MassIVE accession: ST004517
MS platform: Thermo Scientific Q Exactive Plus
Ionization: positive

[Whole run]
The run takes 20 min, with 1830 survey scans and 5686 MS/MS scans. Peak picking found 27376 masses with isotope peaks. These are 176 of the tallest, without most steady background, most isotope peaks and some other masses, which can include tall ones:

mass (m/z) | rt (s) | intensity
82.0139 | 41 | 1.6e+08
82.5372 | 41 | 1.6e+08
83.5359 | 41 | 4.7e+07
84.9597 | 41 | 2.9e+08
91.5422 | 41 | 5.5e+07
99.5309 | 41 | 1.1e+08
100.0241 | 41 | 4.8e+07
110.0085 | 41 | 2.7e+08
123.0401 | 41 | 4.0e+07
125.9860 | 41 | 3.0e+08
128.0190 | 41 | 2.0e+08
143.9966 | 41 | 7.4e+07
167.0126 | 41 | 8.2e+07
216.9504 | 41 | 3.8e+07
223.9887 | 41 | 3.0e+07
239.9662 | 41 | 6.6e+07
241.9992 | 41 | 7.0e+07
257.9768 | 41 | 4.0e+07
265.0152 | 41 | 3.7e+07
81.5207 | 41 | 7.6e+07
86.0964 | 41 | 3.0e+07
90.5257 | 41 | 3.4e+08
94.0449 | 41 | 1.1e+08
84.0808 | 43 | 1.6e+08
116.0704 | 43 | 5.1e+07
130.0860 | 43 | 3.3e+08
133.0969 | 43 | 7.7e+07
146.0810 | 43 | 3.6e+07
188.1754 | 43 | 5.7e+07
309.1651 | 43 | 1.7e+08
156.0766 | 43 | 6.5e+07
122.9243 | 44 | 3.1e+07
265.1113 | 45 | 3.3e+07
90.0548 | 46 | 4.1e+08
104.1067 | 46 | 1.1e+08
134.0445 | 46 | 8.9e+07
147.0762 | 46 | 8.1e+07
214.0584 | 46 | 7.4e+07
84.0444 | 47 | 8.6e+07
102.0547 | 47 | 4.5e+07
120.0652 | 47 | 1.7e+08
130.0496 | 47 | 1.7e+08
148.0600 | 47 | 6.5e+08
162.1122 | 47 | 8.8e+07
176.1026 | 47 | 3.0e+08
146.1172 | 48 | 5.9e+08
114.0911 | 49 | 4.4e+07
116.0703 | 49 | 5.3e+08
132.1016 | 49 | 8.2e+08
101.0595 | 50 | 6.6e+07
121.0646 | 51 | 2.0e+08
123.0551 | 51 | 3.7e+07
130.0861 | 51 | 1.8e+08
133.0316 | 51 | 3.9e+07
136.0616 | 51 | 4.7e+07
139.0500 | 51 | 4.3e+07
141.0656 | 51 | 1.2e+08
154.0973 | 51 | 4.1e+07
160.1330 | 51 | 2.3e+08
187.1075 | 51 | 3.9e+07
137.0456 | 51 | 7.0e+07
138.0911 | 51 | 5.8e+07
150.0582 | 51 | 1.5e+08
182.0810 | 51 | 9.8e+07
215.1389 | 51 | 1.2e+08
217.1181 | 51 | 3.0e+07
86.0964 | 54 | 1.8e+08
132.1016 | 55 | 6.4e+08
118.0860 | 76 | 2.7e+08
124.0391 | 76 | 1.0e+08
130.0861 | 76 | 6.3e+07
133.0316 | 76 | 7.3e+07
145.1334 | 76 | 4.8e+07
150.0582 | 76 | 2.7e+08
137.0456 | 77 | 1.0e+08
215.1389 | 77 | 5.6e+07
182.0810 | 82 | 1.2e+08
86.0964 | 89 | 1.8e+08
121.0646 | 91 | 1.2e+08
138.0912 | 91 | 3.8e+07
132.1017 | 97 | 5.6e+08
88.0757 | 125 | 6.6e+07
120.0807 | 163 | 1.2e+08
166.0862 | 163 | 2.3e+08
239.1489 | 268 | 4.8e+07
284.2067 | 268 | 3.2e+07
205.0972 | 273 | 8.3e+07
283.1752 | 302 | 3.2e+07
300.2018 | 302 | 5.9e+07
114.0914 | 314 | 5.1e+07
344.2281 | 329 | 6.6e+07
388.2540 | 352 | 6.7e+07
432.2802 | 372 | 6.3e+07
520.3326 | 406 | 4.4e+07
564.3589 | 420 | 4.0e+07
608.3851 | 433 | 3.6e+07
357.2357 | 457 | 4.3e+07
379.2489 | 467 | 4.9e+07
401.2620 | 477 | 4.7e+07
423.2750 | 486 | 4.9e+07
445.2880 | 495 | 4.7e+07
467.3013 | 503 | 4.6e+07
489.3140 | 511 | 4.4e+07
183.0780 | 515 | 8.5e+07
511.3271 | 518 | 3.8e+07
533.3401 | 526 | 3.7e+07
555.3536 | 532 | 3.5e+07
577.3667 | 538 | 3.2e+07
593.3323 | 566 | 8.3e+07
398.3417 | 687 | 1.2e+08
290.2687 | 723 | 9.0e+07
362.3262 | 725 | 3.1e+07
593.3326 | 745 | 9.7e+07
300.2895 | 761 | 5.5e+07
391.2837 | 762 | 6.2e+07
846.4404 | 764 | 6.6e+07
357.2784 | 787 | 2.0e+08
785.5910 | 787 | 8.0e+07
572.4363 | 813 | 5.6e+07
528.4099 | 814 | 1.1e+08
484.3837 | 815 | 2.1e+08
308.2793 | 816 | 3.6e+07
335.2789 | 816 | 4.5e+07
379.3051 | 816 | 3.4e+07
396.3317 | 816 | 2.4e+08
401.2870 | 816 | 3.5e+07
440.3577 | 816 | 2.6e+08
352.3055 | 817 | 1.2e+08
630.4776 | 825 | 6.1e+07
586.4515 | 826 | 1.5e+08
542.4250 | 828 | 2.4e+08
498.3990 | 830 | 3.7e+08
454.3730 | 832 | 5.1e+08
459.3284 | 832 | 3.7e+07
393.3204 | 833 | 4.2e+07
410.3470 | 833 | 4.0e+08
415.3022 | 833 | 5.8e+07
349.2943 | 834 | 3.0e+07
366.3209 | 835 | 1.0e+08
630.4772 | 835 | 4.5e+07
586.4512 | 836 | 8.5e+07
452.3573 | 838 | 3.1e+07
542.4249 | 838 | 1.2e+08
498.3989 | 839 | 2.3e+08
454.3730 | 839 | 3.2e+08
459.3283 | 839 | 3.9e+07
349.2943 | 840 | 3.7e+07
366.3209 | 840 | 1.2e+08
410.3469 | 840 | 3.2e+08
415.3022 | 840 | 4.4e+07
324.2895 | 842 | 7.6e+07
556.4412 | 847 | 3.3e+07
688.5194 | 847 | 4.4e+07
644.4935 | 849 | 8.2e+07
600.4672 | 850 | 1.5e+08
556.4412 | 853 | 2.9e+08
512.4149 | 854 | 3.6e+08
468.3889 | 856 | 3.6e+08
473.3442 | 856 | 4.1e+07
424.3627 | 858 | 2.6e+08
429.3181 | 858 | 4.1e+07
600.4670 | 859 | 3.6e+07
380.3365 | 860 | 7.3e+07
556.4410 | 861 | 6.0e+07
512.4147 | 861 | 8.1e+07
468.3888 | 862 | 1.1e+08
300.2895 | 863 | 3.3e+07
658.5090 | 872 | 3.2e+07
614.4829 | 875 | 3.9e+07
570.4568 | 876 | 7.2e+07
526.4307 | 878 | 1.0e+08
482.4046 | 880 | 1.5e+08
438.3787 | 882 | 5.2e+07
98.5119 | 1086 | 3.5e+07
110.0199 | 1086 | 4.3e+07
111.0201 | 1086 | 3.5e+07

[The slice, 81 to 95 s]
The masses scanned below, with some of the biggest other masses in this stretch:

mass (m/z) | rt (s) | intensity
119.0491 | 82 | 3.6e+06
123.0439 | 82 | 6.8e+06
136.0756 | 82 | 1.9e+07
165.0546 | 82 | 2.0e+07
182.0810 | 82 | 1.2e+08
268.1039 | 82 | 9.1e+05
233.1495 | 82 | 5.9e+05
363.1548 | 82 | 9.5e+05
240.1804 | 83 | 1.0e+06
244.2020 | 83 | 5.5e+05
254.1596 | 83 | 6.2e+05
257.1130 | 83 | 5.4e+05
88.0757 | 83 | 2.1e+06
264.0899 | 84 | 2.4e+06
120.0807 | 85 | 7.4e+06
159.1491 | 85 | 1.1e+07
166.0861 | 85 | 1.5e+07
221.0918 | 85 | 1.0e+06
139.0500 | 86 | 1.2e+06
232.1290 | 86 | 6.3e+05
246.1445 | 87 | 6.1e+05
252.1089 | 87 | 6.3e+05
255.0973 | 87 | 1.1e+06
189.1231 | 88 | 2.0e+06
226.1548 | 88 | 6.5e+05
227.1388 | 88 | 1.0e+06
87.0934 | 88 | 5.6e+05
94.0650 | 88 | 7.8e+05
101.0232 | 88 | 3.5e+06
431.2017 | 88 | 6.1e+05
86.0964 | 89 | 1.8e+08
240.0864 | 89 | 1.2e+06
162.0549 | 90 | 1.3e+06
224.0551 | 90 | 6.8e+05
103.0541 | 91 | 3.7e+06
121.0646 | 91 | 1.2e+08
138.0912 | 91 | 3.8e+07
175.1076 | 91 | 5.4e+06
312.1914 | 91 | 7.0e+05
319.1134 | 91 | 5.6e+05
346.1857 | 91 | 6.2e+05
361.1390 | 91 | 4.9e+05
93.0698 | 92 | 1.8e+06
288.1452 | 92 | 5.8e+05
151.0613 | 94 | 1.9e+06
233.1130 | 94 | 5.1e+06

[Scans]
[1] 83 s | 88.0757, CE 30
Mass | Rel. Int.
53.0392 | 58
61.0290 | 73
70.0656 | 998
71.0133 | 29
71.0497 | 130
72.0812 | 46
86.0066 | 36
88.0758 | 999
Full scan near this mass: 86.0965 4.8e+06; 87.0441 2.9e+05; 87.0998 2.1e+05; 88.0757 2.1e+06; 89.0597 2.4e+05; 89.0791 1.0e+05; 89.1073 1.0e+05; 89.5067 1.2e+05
The ion is C4H10NO+. Confidence 1.00.
Assigned peaks: 88.0758 precursor; 71.0497 C4H7O+ (loss of NH3); 70.0656 C4H8N+ (loss of H2O); 53.0392 C4H5+ (loss of H2O + NH3)

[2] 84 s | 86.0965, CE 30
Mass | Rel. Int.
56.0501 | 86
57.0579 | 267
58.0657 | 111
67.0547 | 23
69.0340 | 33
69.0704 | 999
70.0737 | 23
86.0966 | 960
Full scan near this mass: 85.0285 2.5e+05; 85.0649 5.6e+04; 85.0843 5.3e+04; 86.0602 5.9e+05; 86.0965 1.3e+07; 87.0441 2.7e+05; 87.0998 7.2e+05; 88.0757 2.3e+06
The ion is C5H12N+. Possibly formed in the source. Confidence 1.00.
Assigned peaks: 86.0966 precursor; 69.0704 C5H9+ (loss of NH3); 58.0657 C3H8N+ (loss of C2H4); 56.0501 C3H6N+ (loss of C2H6)

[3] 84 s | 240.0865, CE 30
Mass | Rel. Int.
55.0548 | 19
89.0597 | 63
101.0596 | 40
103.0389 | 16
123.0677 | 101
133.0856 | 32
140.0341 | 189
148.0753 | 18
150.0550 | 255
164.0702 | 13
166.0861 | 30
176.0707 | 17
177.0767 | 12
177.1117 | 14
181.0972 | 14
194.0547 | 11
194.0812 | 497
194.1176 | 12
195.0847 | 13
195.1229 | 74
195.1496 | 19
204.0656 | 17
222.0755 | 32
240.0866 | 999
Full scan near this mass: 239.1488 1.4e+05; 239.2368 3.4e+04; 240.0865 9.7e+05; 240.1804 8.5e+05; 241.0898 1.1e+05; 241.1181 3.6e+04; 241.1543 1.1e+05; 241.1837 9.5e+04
C11H14NO5+; most likely C11H13NO5 as [M+H]+. No structure assigned. Confidence 0.88.
Assigned peaks: 240.0866 precursor; 222.0755 C11H12NO4+ (loss of H2O); 194.0812 C10H12NO3+ (loss of CH2O2); 166.0861 C9H12NO2+ (loss of C2H2O3); 150.0550 C8H8NO2+ (loss of C3H6O3); 140.0341 C6H6NO3+; 123.0677 C7H9NO+•; 101.0596 C5H9O2+; 89.0597 C4H9O2+

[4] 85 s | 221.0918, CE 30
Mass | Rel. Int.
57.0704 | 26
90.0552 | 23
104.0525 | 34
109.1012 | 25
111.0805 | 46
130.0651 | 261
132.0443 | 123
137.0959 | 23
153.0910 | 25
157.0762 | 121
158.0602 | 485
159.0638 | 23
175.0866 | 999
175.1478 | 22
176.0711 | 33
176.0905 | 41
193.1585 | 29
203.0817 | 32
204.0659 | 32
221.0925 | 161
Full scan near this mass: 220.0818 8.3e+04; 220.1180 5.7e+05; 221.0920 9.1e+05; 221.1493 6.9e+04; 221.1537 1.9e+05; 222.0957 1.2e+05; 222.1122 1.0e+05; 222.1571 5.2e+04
[M+H]+ of C11H12N2O3; best candidate, uncertain: Oxindolylalanine, NC(CC1C(=O)Nc2ccccc21)C(=O)O. Confidence 0.63.
Assigned peaks: 221.0925 precursor; 175.0866 C10H11N2O+ (loss of CH2O2); 158.0602 C10H8NO+ (loss of CH5NO2); 157.0762 C10H9N2+ (loss of CH2O2 + H2O); 132.0443 C8H6NO+ (loss of C3H7NO2); 130.0651 C9H8N+ (loss of C2H5NO3); 111.0805 C7H11O+
Ranked candidates for C11H12N2O3 [M+H]+: 0.63 Oxindolylalanine, NC(CC1C(=O)Nc2ccccc21)C(=O)O; 0.04 O=C(O)C1CC2c3ccccc3NOC2N1; 0.04 2-(3-amino-2-oxo-3,4-dihydro-1H-quinolin-4-yl)acetic acid, NC1C(=O)Nc2ccccc2C1CC(=O)O; 0.03 O=C(O)C1CC2(O)c3ccccc3NC2N1; 0.26 other

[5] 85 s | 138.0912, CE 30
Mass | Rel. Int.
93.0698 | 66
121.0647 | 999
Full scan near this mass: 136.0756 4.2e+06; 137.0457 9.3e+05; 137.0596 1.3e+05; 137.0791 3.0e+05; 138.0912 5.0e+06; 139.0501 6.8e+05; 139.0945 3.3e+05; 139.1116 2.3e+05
The ion is C8H12NO+. Confidence 1.00.
Assigned peaks: 121.0647 C8H9O+ (loss of NH3); 93.0698 C7H9+ (loss of CH3NO)

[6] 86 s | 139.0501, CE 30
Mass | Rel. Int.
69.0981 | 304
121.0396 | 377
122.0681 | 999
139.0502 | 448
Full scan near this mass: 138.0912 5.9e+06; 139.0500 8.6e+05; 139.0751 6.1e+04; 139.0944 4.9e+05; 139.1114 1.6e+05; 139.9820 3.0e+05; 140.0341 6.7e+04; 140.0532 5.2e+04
C6H7N2O2+; most likely C6H6N2O2 as [M+H]+. No structure assigned. Some main peaks are unassigned, so the spectrum may be mixed.

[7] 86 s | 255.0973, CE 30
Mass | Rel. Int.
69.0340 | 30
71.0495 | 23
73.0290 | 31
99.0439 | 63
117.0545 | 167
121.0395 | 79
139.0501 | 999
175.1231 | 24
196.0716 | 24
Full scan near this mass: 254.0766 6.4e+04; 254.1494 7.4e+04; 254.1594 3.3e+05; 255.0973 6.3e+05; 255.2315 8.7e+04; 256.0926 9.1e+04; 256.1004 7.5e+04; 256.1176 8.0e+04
The ion is C11H15N2O5+. Confidence 0.99.
Assigned peaks: 139.0501 C6H7N2O2+; 121.0395 C6H5N2O+; 117.0545 C5H9O3+; 99.0439 C5H7O2+

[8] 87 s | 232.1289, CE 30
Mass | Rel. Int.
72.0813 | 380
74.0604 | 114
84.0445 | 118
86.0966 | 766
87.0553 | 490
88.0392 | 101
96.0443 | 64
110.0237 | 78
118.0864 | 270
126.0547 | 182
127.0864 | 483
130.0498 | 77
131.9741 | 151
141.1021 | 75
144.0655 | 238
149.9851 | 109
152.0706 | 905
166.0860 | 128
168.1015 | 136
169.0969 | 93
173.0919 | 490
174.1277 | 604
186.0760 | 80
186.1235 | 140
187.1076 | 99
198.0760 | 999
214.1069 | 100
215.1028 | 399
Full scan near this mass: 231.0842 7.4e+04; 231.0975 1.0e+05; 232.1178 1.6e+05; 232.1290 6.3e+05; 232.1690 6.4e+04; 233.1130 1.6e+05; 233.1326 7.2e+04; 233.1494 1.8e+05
C9H18N3O4+; most likely C9H17N3O4 as [M+H]+. No structure assigned. Confidence 0.96.
Assigned peaks: 215.1028 C9H15N2O4+ (loss of NH3); 187.1076 C8H15N2O3+ (loss of CH3NO); 186.1235 C8H16N3O2+ (loss of CH2O2); 186.0760 C8H12NO4+ (loss of CH6N2); 173.0919 C7H13N2O3+ (loss of C2H5NO); 169.0969 C8H13N2O2+ (loss of CH5NO2); 152.0706 C8H10NO2+; 144.0655 C6H10NO3+ (loss of C3H8N2O); 141.1021 C7H13N2O+ (loss of C2H5NO3); 130.0498 C5H8NO3+; 127.0864 C6H11N2O+; 126.0547 C6H8NO2+; 118.0864 C5H12NO2+; 110.0237 C5H4NO2+; 96.0443 C5H6NO+; 88.0392 C3H6NO2+; 87.0553 C3H7N2O+; 86.0966 C5H12N+; 84.0445 C4H6NO+; 74.0604 C3H8NO+; 72.0813 C4H10N+
Ranked candidates for C9H17N3O4 [M+H]+: 0.32 Asn-Val, CC(C)C(NC(=O)C(N)CC(N)=O)C(=O)O; 0.68 other

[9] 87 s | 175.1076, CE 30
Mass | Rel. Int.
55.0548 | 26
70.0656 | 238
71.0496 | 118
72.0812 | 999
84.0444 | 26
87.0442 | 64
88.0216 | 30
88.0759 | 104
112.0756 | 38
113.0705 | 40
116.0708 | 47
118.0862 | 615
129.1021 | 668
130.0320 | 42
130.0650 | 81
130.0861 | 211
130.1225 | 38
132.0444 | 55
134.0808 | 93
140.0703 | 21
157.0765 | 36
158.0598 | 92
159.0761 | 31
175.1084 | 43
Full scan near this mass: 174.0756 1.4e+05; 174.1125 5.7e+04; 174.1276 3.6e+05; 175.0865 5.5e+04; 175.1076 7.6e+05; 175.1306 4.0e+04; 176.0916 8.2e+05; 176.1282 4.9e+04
[M+H]+ of C7H14N2O3. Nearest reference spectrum Gly-Val, CC(C)C(NC(=O)CN)C(=O)O; the fit is partial, so an isomer is as likely. The spectrum does not separate it from CC(CC(N)=O)NC(C)C(=O)O.
Assigned peaks: 175.1084 precursor; 159.0761 C6H11N2O3+ (loss of CH4); 130.0861 C6H12NO2+ (loss of CH3NO); 129.1021 C6H13N2O+ (loss of CH2O2); 118.0862 C5H12NO2+ (loss of C2H3NO); 116.0708 C5H10NO2+ (loss of C2H5NO); 113.0705 C5H9N2O+ (loss of C2H6O2); 87.0442 C4H7O2+ (loss of C3H8N2O); 84.0444 C4H6NO+ (loss of C3H9NO2); 72.0812 C4H10N+; 70.0656 C4H8N+; 55.0548 C4H7+

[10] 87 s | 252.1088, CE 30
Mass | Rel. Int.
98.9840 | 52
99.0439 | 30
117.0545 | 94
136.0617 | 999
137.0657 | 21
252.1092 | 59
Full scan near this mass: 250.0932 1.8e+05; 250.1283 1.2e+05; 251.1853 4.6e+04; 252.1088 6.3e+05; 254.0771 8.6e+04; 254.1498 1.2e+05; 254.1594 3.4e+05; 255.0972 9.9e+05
C10H13N5O3, seen as [M+H]+. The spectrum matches Deoxyadenosine, Nc1ncnc2c1ncn2C1CC(O)C(CO)O1 (MSI level 2).
Assigned peaks: 252.1092 precursor; 136.0617 C5H6N5+ protonated adenine; 117.0545 C5H9O3+ from *C1CC(O)C(CO)O1; 99.0439 C5H7O2+

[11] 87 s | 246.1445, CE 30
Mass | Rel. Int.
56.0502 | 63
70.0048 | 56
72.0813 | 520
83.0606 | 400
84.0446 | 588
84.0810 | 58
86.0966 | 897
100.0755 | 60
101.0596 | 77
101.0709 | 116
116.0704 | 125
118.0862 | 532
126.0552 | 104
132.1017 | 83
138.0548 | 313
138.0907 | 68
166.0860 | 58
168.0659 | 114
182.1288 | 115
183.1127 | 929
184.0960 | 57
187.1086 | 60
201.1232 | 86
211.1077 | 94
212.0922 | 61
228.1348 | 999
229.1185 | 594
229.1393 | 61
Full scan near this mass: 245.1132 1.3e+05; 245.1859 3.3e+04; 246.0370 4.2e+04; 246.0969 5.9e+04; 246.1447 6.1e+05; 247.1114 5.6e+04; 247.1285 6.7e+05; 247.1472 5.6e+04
C10H20N3O4+; most likely C10H19N3O4 as [M+H]+. No structure assigned. Confidence 0.97. Class: Carboxylic acids and derivatives.
Assigned peaks: 229.1185 C10H17N2O4+ (loss of NH3); 228.1348 C10H18N3O3+ (loss of H2O); 211.1077 C10H15N2O3+ (loss of H2O + NH3); 201.1232 C9H17N2O3+ (loss of CH3NO); 187.1086 C8H15N2O3+ (loss of C2H5NO); 184.0960 C9H14NO3+ (loss of CH6N2O); 183.1127 C9H15N2O2+ (loss of CH5NO2); 182.1288 C9H16N3O+ (loss of CH2O2 + H2O); 168.0659 C8H10NO3+; 166.0860 C9H12NO2+; 138.0907 C8H12NO+; 138.0548 C7H8NO2+; 132.1017 C6H14NO2+; 126.0552 C6H8NO2+; 118.0862 C5H12NO2+; 116.0704 C5H10NO2+; 101.0709 C4H9N2O+; 101.0596 C5H9O2+; 100.0755 C5H10NO+; 86.0966 C5H12N+; 84.0810 C5H10N+; 84.0446 C4H6NO+; 83.0606 C4H7N2+; 72.0813 C4H10N+; 56.0502 C3H6N+
Ranked candidates for C10H19N3O4 [M+H]+: 0.45 Glutaminyl-Valine, CC(C)C(NC(=O)C(N)CCC(N)=O)C(=O)O; 0.55 other

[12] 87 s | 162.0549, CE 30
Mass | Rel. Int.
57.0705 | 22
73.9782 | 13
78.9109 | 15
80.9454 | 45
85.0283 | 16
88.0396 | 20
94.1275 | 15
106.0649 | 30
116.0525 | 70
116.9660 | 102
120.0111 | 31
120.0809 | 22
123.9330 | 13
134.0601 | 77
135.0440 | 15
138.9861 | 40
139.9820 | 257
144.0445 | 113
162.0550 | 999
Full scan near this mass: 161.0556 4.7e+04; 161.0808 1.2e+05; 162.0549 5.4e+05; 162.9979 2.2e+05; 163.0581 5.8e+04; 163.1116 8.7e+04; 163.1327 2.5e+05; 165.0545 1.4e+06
The ion is C9H8NO2+. A better scan would help confirm this.

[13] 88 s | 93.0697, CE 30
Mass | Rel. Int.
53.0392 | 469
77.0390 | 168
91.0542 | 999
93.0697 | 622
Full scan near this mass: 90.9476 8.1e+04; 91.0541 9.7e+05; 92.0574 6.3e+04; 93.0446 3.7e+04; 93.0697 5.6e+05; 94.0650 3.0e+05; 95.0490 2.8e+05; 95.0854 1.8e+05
The ion is C7H9+.

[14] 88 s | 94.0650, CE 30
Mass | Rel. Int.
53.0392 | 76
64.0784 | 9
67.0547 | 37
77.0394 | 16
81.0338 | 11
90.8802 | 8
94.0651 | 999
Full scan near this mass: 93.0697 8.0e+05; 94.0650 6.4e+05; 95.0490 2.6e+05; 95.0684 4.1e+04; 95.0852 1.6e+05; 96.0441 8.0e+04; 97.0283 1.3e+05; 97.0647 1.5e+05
The ion is C6H8N+. Confidence 1.00.
Assigned peaks: 94.0651 precursor; 77.0394 C6H5+ (loss of NH3); 67.0547 C5H7+ (loss of HCN); 53.0392 C4H5+ (loss of C2H3N)

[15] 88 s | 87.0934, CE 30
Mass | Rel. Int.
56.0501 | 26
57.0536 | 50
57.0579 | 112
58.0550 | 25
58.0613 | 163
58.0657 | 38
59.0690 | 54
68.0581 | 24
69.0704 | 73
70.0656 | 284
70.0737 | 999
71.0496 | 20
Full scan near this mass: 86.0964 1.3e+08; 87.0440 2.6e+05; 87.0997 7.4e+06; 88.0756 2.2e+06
Small ions: 70.0656 C4H8N+. Commonly read as 70.0656 (proline immonium), though other structures fit. Formula: undetermined. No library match. The spectrum may be mixed.

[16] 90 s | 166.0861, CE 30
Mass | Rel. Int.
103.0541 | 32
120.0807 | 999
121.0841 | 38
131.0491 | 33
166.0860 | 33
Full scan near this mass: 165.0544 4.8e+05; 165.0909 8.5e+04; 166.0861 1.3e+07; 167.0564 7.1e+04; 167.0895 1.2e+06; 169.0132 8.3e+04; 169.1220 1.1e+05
C9H11NO2, seen as [M+H]+. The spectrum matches Phenylalanine, NC(Cc1ccccc1)C(=O)O (MSI level 2).
Assigned peaks: 166.0860 precursor; 131.0491 C9H7O+ (loss of H2O + NH3); 120.0807 C8H10N+ (loss of CH2O2); 103.0541 C8H7+ (loss of CH5NO2)

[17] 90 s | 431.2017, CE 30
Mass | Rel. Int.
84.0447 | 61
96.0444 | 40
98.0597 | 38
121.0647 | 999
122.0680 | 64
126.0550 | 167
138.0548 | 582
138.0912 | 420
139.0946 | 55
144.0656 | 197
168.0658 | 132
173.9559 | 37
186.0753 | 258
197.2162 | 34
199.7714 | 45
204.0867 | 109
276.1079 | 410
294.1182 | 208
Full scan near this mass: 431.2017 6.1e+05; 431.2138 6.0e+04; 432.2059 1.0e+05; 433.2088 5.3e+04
Tentative formulas, best first: C19H31N2O9+, score 0.81. If right, neutral C19H30N2O9, [M+H]+. If C19H31N2O9+: fragment formulas: 294.1182 C11H20NO8+, 276.1079 C11H18NO7+, 204.0867 C8H14NO5+, 186.0753 C8H12NO4+, 168.0658 C8H10NO3+, 144.0656 C6H10NO3+, 138.0912 C8H12NO+, 138.0548 C7H8NO2+, 126.0550 C6H8NO2+, 121.0647 C8H9O+, 96.0444 C5H6NO+, 84.0447 C4H6NO+. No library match.

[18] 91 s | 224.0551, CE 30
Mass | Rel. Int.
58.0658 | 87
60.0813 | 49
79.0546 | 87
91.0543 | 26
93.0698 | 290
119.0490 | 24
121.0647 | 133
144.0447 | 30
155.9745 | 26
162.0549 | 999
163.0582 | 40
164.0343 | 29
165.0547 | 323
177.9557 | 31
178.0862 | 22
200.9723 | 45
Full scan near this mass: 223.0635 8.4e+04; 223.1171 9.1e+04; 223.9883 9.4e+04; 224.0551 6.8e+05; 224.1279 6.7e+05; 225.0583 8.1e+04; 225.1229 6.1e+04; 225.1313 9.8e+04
C10H10NO5+; most likely C10H9NO5 as [M+H]+. No structure assigned. A better scan would help confirm this. Confidence 0.88. The spectrum may be mixed.
Assigned peaks: 165.0547 C9H9O3+ (loss of CHNO2); 162.0549 C9H8NO2+ (loss of CH2O3); 121.0647 C8H9O+; 93.0698 C7H9+; 79.0546 C6H7+
Ranked candidates for C10H9NO5 [M+H]+: 0.36 2,3-dihydro-3,5-dihydroxy-2-oxo-3-indoleacetic acid, O=C(O)CC1(O)C(=O)Nc2ccc(O)cc21; 0.04 CC1(OC(=O)O)CC2=CC(=O)C(=O)C=C2N1; 0.03 4,6-dihydroxy-2-oxo-1,3-dihydroquinoline-4-carboxylic acid, O=C1CC(O)(C(=O)O)c2cc(O)ccc2N1; 0.57 other

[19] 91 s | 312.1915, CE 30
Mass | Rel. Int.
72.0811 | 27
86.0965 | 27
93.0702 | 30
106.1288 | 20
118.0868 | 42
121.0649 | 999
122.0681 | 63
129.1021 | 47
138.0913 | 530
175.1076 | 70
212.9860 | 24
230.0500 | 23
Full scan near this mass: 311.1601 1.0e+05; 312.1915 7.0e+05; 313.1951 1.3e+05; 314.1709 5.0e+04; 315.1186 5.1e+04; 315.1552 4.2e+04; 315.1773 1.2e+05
Best formula C15H25N3O4 as [M+H]+; not identified further.
Assigned peaks: 175.1076 C7H15N2O3+; 138.0913 C8H12NO+; 129.1021 C6H13N2O+; 121.0649 C8H9O+; 118.0868 C5H12NO2+

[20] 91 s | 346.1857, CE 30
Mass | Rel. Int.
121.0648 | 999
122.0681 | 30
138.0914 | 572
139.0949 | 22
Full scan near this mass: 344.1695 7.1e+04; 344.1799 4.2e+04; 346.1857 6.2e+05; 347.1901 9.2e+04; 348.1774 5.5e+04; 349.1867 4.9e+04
Ion formula probably C16H28NO7+. Confidence 0.88.
Assigned peaks: 138.0914 C8H12NO+; 121.0648 C8H9O+

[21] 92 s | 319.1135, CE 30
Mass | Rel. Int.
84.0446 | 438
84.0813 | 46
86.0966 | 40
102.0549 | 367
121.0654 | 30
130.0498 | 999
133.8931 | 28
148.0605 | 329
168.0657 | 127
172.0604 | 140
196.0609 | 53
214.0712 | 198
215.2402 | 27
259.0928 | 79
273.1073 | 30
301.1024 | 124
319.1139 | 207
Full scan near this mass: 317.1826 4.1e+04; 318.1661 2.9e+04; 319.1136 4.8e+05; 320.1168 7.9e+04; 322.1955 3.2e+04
C12H19N2O8+; most likely C12H18N2O8 as [M+H]+. No structure assigned. Confidence 0.99.
Assigned peaks: 319.1139 precursor; 301.1024 C12H17N2O7+ (loss of H2O); 259.0928 C10H15N2O6+ (loss of C2H4O2); 214.0712 C9H12NO5+; 196.0609 C9H10NO4+; 172.0604 C7H10NO4+; 168.0657 C8H10NO3+; 148.0605 C5H10NO4+; 130.0498 C5H8NO3+; 102.0549 C4H8NO2+; 86.0966 C5H12N+; 84.0813 C5H10N+; 84.0446 C4H6NO+
Ranked candidates for C12H18N2O8 [M+H]+: 0.19 CC(=O)NC(CCC(=O)NC(CCC(=O)O)C(=O)O)C(=O)O (in silico); 0.04 CC(=O)NC(CCC(=O)O)C(=O)NC(CCC(=O)O)C(=O)O; 0.77 other

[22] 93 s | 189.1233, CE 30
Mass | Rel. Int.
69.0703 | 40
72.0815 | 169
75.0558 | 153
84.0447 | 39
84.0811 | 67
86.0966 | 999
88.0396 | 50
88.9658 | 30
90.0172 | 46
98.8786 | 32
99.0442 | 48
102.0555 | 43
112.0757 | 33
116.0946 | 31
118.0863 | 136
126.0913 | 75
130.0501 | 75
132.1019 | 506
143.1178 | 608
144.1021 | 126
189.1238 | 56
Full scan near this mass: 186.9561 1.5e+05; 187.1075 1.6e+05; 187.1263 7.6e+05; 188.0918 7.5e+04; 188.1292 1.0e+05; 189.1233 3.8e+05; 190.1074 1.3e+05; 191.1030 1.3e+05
C8H17N2O3+; most likely C8H16N2O3 as [M+H]+. No structure assigned. Confidence 0.93.
Assigned peaks: 189.1238 precursor; 144.1021 C7H14NO2+ (loss of CH3NO); 143.1178 C7H15N2O+ (loss of CH2O2); 132.1019 C6H14NO2+ (loss of C2H3NO); 130.0501 C5H8NO3+ (loss of C3H9N); 126.0913 C7H12NO+ (loss of CH5NO2); 118.0863 C5H12NO2+ (loss of C3H5NO); 102.0555 C4H8NO2+ (loss of C4H9NO); 99.0442 C5H7O2+ (loss of C3H10N2O); 88.0396 C3H6NO2+; 86.0966 C5H12N+; 84.0811 C5H10N+; 75.0558 C2H7N2O+; 72.0815 C4H10N+
Ranked candidates for C8H16N2O3 [M+H]+: 0.15 Gly-Ile, CCC(C)C(NC(=O)CN)C(=O)O; 0.12 Gly-Leu, CC(C)CC(NC(=O)CN)C(=O)O; 0.73 other

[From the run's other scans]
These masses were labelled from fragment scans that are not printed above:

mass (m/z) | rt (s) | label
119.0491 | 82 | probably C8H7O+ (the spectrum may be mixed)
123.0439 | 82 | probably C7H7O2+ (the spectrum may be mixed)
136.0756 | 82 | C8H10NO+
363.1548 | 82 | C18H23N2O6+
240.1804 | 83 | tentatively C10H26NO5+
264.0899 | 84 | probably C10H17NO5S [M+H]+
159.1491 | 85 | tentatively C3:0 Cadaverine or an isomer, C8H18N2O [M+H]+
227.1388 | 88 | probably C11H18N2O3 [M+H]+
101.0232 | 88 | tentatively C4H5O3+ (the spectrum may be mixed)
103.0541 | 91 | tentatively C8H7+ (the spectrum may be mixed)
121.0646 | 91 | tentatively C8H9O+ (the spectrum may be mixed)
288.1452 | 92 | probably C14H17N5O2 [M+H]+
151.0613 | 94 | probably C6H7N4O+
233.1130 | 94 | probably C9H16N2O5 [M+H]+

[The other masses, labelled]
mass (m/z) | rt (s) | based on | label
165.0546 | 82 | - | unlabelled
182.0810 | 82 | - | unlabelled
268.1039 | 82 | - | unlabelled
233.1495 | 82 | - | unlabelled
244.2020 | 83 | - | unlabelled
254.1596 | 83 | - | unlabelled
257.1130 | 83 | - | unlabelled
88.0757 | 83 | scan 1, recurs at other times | C4H10NO+ (perhaps background, or a peak's tail)
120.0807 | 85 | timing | probably an in-source fragment of the molecule that gives 166.0861 (putatively Phenylalanine)
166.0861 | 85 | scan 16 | putatively Phenylalanine, C9H11NO2 [M+H]+
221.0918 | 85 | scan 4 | tentatively Oxindolylalanine, C11H12N2O3 [M+H]+
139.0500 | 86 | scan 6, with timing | C6H7N2O2+, probably an in-source fragment of the molecule that gives 255.0973 (C11H15N2O5+)
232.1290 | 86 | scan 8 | probably C9H17N3O4 [M+H]+
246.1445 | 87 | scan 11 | probably C10H19N3O4 [M+H]+
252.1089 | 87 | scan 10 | putatively Deoxyadenosine, C10H13N5O3 [M+H]+
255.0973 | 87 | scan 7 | C11H15N2O5+
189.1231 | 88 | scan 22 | probably C8H16N2O3 [M+H]+
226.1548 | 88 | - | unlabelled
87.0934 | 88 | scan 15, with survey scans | probably an isotope peak of 86.0964
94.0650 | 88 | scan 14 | C6H8N+
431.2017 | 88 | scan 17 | unlabelled
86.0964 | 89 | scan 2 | C5H12N+
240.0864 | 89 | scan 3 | probably C11H13NO5 [M+H]+
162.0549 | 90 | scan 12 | probably C9H8NO2+
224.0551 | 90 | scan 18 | probably C10H9NO5 [M+H]+ (the spectrum may be mixed)
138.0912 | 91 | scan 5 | C8H12NO+
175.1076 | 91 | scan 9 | tentatively Gly-Val or an isomer, C7H14N2O3 [M+H]+
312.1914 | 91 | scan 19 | probably C15H25N3O4 [M+H]+
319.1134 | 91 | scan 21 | probably C12H18N2O8 [M+H]+
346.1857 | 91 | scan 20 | tentatively C16H28NO7+
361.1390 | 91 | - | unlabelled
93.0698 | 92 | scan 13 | probably C7H9+

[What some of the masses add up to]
- At 85 s, 2 masses probably come from one molecule, putatively Phenylalanine (C9H11NO2): 166.0861 [M+H]+ and 120.0807 fragment.